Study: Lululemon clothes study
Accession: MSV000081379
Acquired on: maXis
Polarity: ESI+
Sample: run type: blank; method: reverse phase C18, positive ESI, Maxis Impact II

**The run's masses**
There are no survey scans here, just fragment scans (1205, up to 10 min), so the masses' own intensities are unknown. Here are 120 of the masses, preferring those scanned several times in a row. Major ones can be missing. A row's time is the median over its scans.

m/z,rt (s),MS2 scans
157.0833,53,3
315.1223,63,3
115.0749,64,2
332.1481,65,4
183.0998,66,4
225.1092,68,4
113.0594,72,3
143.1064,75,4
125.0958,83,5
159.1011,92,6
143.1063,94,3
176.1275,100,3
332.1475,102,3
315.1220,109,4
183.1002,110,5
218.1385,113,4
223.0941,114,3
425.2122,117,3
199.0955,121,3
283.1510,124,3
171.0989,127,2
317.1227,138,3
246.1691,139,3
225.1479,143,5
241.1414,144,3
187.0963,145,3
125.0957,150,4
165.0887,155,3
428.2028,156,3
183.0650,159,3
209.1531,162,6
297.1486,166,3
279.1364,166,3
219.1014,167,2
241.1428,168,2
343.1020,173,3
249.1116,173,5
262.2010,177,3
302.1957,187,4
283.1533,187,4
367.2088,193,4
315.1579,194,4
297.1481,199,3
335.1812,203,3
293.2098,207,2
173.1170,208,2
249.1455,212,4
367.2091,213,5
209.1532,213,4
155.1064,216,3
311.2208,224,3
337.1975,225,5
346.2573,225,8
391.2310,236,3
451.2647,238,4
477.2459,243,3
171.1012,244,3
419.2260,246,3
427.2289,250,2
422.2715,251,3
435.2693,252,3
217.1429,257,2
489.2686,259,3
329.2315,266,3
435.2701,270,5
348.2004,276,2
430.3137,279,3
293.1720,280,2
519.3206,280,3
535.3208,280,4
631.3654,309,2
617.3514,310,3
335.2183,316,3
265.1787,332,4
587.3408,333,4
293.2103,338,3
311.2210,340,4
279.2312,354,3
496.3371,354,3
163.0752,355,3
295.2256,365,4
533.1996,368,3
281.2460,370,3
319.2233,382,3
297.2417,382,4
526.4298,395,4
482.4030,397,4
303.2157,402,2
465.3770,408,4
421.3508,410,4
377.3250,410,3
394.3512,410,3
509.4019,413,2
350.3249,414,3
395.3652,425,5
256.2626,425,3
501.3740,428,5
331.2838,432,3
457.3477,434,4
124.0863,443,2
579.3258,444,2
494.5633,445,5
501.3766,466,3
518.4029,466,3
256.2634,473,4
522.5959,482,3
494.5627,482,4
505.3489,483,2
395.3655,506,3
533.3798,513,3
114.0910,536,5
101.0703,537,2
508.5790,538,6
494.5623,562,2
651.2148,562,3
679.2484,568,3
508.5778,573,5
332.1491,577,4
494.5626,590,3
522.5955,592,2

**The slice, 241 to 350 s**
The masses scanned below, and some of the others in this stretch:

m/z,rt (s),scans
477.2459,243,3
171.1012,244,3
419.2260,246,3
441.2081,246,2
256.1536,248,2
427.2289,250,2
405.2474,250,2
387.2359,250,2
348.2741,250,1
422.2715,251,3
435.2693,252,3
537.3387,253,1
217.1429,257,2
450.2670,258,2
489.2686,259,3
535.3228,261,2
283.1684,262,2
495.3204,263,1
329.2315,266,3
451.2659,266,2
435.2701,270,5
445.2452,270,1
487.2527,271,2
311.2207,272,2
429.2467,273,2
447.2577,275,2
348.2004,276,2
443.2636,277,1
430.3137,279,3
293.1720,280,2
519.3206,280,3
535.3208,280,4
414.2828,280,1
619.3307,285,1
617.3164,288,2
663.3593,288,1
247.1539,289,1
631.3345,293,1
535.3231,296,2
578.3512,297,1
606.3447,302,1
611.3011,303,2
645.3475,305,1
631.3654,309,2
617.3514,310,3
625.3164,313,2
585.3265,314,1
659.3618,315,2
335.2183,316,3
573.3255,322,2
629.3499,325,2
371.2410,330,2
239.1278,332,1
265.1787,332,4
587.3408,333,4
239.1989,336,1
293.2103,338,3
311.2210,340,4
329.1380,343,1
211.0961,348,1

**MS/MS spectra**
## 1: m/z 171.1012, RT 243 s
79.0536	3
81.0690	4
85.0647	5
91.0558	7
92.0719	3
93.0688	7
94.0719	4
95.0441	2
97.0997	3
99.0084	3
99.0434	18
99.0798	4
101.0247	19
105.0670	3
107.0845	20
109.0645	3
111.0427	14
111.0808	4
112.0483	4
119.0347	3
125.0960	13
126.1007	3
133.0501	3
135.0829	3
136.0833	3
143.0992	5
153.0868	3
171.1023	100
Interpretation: The ion is C9H15O3+.
Peak formulas, by exact mass:
  171.1023 C9H15O3+ (precursor)
  125.0960 C8H13O+ loss of CH2O2
  111.0808 C7H11O+ loss of C2H4O2
  111.0427 C6H7O2+ loss of C3H8O
  109.0645 C7H9O+ loss of C2H6O2
  107.0845 C8H11+ loss of CH2O2 + H2O
  101.0247 C4H5O3+ loss of C5H10
  99.0798 C6H11O+ loss of C3H4O2
  99.0434 C5H7O2+ loss of C4H8O
  99.0084 C4H3O3+ loss of C5H12
  97.0997 C7H13+ loss of C2H2O3
  93.0688 C7H9+ loss of C2H6O3
  91.0558 C7H7+
  85.0647 C5H9O+ loss of C4H6O2
  81.0690 C6H9+ loss of C3H6O3
  79.0536 C6H7+ loss of C3H8O3

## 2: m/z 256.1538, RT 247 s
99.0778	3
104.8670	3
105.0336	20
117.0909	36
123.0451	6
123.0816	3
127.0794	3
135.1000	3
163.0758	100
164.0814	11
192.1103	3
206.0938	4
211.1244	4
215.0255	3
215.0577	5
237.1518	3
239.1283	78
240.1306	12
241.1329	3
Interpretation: Likely formula C13H18O4 ([M+NH4]+, ion C13H22NO4+).
Peak formulas, by exact mass:
  239.1283 C13H19O4+ loss of NH3
  163.0758 C10H11O2+
  123.0451 C7H7O2+
  117.0909 C6H13O2+
  105.0336 C7H5O+

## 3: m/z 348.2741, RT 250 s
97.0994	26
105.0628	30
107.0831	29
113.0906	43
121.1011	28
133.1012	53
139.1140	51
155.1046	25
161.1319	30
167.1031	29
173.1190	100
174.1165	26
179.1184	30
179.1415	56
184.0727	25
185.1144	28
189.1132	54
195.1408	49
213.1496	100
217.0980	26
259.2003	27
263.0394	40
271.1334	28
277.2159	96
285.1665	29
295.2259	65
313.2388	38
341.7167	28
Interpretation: Losses from the precursor: H2O + NH3 to 313.2388. Low-mass fragments fit 97.0994 C7H13+. Ranked ion formulas (unconfirmed): C18H38NO5+, score 0.26. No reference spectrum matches.

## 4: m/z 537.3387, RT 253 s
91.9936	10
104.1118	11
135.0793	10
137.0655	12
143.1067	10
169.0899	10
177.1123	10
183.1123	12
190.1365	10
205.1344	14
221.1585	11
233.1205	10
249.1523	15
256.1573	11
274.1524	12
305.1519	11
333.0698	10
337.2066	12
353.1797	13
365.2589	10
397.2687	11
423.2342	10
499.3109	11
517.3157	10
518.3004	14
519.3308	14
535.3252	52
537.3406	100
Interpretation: Losses from the precursor: H2O to 519.3308. No formula scored well. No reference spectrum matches.

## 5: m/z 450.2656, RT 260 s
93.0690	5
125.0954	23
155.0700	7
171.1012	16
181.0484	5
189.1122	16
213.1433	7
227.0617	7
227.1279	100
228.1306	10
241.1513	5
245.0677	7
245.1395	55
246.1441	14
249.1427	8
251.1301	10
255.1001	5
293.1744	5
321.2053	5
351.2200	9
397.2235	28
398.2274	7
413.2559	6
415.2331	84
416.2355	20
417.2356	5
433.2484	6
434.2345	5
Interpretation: Ion formula probably C21H40NO9+.
Peak formulas, by exact mass:
  434.2345 C20H36NO9+ loss of CH4
  433.2484 C21H37O9+ loss of NH3
  415.2331 C21H35O8+ loss of H2O + NH3
  397.2235 C21H33O7+ loss of 2 H2O + NH3
  351.2200 C20H31O5+
  321.2053 C19H29O4+
  245.1395 C12H21O5+
  245.0677 C10H13O7+
  227.1279 C12H19O4+
  189.1122 C9H17O4+
  181.0484 C9H9O4+
  171.1012 C9H15O3+
  155.0700 C8H11O3+
  125.0954 C8H13O+
  93.0690 C7H9+

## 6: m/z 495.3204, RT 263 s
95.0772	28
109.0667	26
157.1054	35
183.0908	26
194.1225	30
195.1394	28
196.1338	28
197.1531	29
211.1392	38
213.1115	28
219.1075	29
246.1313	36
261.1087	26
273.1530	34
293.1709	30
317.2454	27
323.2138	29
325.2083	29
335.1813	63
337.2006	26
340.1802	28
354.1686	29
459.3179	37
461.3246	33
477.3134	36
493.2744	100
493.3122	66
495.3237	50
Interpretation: Losses from the precursor: H2O to 477.3134. Low-mass fragments fit 109.0667 C7H9O+. No formula scored well. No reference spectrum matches.

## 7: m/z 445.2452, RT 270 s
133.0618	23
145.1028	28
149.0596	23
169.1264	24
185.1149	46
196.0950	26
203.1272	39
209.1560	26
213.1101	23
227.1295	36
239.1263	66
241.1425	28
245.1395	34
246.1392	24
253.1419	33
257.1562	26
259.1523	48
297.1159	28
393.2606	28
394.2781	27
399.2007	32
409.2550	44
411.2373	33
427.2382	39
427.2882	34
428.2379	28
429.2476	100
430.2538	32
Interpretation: Losses from the precursor: H2O to 427.2382, C2H6O to 399.2007. Ranked ion formulas (unconfirmed): C23H33N4O5+, score 0.24. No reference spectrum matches.

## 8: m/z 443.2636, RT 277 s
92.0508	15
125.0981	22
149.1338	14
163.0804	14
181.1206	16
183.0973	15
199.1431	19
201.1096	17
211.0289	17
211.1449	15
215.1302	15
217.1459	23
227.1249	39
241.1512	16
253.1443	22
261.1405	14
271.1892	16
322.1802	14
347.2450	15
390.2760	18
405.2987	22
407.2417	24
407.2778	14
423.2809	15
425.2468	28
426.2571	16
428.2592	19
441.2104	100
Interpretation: Losses from the precursor: 2 H2O to 407.2417. Low-mass fragments fit 149.1338 C11H17+, 125.0981 C8H13O+. No formula scored well. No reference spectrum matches.

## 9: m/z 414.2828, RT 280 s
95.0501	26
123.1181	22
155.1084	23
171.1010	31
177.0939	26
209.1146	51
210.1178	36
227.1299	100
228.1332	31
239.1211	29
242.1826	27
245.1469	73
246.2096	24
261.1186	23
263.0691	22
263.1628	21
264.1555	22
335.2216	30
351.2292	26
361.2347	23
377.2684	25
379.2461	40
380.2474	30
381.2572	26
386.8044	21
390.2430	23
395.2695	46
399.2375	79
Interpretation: Losses from the precursor: H2O + NH3 to 379.2461. Low-mass fragments fit 155.1084 C9H15O2+, 123.1181 C9H15+. No formula scored well. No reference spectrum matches.

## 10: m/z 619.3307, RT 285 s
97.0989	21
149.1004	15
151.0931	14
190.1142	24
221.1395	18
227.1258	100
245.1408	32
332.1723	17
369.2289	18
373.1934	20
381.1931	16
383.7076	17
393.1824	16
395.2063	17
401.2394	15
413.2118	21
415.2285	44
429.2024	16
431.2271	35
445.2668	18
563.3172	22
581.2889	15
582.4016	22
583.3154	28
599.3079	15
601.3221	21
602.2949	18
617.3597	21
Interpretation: Losses from the precursor: H2O to 601.3221, 2 H2O to 583.3154. No formula scored well. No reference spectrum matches.

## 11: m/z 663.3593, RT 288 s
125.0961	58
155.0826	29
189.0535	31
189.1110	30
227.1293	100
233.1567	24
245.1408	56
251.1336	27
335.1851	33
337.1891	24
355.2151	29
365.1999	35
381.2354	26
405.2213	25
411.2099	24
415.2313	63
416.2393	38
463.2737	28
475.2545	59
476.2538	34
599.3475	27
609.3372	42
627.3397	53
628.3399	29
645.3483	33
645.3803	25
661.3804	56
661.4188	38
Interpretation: Losses from the precursor: H2O to 645.3483, 2 H2O to 627.3397, CH2O2 + H2O to 599.3475. No formula scored well. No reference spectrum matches.

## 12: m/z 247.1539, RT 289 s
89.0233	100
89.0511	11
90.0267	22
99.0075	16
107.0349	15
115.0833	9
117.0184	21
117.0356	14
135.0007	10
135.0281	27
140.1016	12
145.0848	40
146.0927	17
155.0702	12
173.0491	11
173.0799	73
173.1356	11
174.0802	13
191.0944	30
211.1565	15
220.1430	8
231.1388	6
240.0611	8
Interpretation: Likely dibutyl (s)-malate, CCCCOC(=O)CC(O)C(=O)OCCCC (C12H22O5, [M+H]+).
Peak formulas, by exact mass:
  173.0799 C8H13O4+ loss of C4H10O
  145.0848 C7H13O3+
  135.0281 C4H7O5+
  117.0184 C4H5O4+
  107.0349 C3H7O4+
  99.0075 C4H3O3+
  89.0233 C3H5O3+
Chance of each structure for C12H22O5 [M+H]+:
  72% dibutyl (s)-malate, CCCCOC(=O)CC(O)C(=O)OCCCC
  28% not listed

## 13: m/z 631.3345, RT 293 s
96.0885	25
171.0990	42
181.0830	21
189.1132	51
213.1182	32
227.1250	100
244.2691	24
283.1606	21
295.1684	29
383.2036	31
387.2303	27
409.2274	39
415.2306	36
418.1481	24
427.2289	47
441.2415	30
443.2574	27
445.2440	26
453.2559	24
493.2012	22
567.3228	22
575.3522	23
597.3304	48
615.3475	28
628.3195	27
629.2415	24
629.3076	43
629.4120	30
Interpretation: Losses from the precursor: CH2O2 + H2O to 567.3228. No formula scored well. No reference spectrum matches.

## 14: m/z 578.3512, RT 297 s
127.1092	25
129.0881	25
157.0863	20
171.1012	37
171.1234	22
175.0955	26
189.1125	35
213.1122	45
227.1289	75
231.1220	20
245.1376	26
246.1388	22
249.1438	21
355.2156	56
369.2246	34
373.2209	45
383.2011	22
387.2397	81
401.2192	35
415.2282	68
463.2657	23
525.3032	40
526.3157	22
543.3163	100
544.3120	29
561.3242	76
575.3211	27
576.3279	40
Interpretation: The ion is C28H52NO11+.
Peak formulas, by exact mass:
  561.3242 C28H49O11+ loss of NH3
  544.3120 C27H46NO10+
  543.3163 C28H47O10+ loss of H2O + NH3
  525.3032 C28H45O9+ loss of 2 H2O + NH3
  463.2657 C26H39O7+
  415.2282 C21H35O8+
  401.2192 C20H33O8+
  387.2397 C20H35O7+
  373.2209 C19H33O7+
  369.2246 C20H33O6+
  355.2156 C19H31O6+
  245.1376 C12H21O5+
  231.1220 C11H19O5+
  227.1289 C12H19O4+
  213.1122 C11H17O4+
  189.1125 C9H17O4+
  175.0955 C8H15O4+
  171.1012 C9H15O3+
  157.0863 C8H13O3+

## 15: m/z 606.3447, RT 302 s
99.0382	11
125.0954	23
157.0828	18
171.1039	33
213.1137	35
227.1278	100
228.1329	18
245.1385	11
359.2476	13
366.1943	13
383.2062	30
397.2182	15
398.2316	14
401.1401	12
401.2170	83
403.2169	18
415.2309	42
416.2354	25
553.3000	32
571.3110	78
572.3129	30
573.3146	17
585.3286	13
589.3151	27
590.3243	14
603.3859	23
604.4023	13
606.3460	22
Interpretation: The ion is C29H52NO12+. Likely class: Glycerolipids.
Peak formulas, by exact mass:
  606.3460 C29H52NO12+ (precursor)
  590.3243 C28H48NO12+ loss of CH4
  589.3151 C29H49O12+ loss of NH3
  571.3110 C29H47O11+ loss of H2O + NH3
  553.3000 C29H45O10+ loss of 2 H2O + NH3
  415.2309 C21H35O8+
  403.2169 C16H35O11+
  401.2170 C20H33O8+
  397.2182 C21H33O7+
  383.2062 C20H31O7+
  245.1385 C12H21O5+
  227.1278 C12H19O4+
  213.1137 C11H17O4+
  125.0954 C8H13O+

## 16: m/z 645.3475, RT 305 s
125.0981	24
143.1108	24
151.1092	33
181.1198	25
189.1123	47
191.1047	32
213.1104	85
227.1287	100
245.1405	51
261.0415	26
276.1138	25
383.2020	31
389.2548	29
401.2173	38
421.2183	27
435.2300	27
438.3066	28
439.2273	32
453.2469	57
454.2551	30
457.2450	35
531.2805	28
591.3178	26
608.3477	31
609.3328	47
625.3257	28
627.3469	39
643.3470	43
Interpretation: Losses from the precursor: 2 H2O to 609.3328, 3 H2O to 591.3178. No formula scored well. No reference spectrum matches.

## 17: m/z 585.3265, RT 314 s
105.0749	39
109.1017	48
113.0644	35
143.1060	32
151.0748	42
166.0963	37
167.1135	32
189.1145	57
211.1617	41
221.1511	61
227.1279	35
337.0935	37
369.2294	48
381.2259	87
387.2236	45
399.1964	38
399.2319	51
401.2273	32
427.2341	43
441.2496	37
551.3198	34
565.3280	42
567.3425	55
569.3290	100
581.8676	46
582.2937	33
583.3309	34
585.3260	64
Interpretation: Ion formula probably C30H49O11+. This ion alone may not settle the call.

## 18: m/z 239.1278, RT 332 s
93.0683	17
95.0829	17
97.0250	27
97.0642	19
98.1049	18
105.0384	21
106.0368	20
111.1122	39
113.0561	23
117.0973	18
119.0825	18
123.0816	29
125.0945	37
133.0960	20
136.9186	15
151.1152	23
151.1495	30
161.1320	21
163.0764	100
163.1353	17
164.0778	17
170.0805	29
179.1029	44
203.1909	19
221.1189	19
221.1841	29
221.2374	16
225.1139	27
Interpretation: Ion formula probably C13H19O4+. Much of the strong signal is not assigned to this ion.

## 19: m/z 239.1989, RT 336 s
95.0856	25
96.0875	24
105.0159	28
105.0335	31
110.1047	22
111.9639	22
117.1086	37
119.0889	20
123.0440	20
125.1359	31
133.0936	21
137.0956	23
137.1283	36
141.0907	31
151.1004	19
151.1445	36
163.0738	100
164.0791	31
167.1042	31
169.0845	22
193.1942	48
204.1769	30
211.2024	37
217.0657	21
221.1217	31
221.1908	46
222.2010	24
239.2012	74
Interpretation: Ion formula probably C15H27O2+. A better scan would help confirm this. Much of the strong signal is not assigned to this ion.

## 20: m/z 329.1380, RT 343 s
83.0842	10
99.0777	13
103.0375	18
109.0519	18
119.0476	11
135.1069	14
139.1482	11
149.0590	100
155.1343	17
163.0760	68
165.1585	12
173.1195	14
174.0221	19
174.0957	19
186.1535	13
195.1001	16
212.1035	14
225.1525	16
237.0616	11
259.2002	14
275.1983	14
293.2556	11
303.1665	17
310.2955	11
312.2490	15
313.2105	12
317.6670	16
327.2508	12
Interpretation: Ion formula probably C19H21O5+. Much of the strong signal is not assigned to this ion.

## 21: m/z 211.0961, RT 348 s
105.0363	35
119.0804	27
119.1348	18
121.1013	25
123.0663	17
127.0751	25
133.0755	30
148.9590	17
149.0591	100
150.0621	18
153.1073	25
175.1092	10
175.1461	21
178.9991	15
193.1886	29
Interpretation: Ion formula probably C11H15O4+. A better scan would help confirm this.

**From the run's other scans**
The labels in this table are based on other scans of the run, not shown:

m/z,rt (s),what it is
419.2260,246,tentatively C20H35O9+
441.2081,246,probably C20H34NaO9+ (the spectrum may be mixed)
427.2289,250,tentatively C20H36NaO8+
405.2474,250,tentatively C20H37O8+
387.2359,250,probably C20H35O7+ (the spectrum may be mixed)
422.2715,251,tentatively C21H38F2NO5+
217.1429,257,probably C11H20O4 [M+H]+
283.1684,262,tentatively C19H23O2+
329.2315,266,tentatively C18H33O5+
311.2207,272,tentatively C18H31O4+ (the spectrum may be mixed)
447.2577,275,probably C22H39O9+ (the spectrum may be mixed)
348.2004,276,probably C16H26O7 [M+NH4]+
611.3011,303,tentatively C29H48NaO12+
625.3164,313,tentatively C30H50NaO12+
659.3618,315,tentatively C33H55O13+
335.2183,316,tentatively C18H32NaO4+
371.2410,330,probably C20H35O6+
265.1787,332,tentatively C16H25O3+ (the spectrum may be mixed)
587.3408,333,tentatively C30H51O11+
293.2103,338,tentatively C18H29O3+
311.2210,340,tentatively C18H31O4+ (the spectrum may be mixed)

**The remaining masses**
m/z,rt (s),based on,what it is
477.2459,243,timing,probably [2M+H]+ of the molecule that gives 256.1536 (C13H18O4)
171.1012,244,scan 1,C9H15O3+
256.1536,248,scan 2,probably C13H18O4 [M+NH4]+
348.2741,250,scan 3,unknown
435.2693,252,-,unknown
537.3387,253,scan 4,unknown
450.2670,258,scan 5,tentatively C21H40NO9+
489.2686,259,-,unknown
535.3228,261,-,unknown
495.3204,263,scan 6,unknown
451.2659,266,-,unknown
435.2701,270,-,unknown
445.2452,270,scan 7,unknown
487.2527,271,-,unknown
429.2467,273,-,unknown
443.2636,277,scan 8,unknown
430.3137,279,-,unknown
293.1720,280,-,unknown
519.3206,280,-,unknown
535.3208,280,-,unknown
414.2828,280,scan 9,unknown
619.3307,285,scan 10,unknown
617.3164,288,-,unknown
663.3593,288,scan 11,unknown
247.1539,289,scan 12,"likely dibutyl (s)-malate, C12H22O5 [M+H]+, usually a lab contaminant"
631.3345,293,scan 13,unknown
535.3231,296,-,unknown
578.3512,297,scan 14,C28H52NO11+
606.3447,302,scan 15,C29H52NO12+
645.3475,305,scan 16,unknown
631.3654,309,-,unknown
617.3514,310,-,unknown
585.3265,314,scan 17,tentatively C30H49O11+
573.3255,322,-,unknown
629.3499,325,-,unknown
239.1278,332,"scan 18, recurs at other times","tentatively C13H19O4+ (the spectrum may be mixed) (perhaps background, or a peak's tail)"
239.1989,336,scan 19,tentatively C15H27O2+ (the spectrum may be mixed)
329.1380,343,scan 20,tentatively C19H21O5+ (the spectrum may be mixed)
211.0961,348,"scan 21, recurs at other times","tentatively C11H15O4+ (perhaps background, or a peak's tail)"

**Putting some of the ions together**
- At 248 s, 2 masses probably come from one molecule, C13H18O4: 256.1536 [M+NH4]+ and 477.2459 [2M+H]+.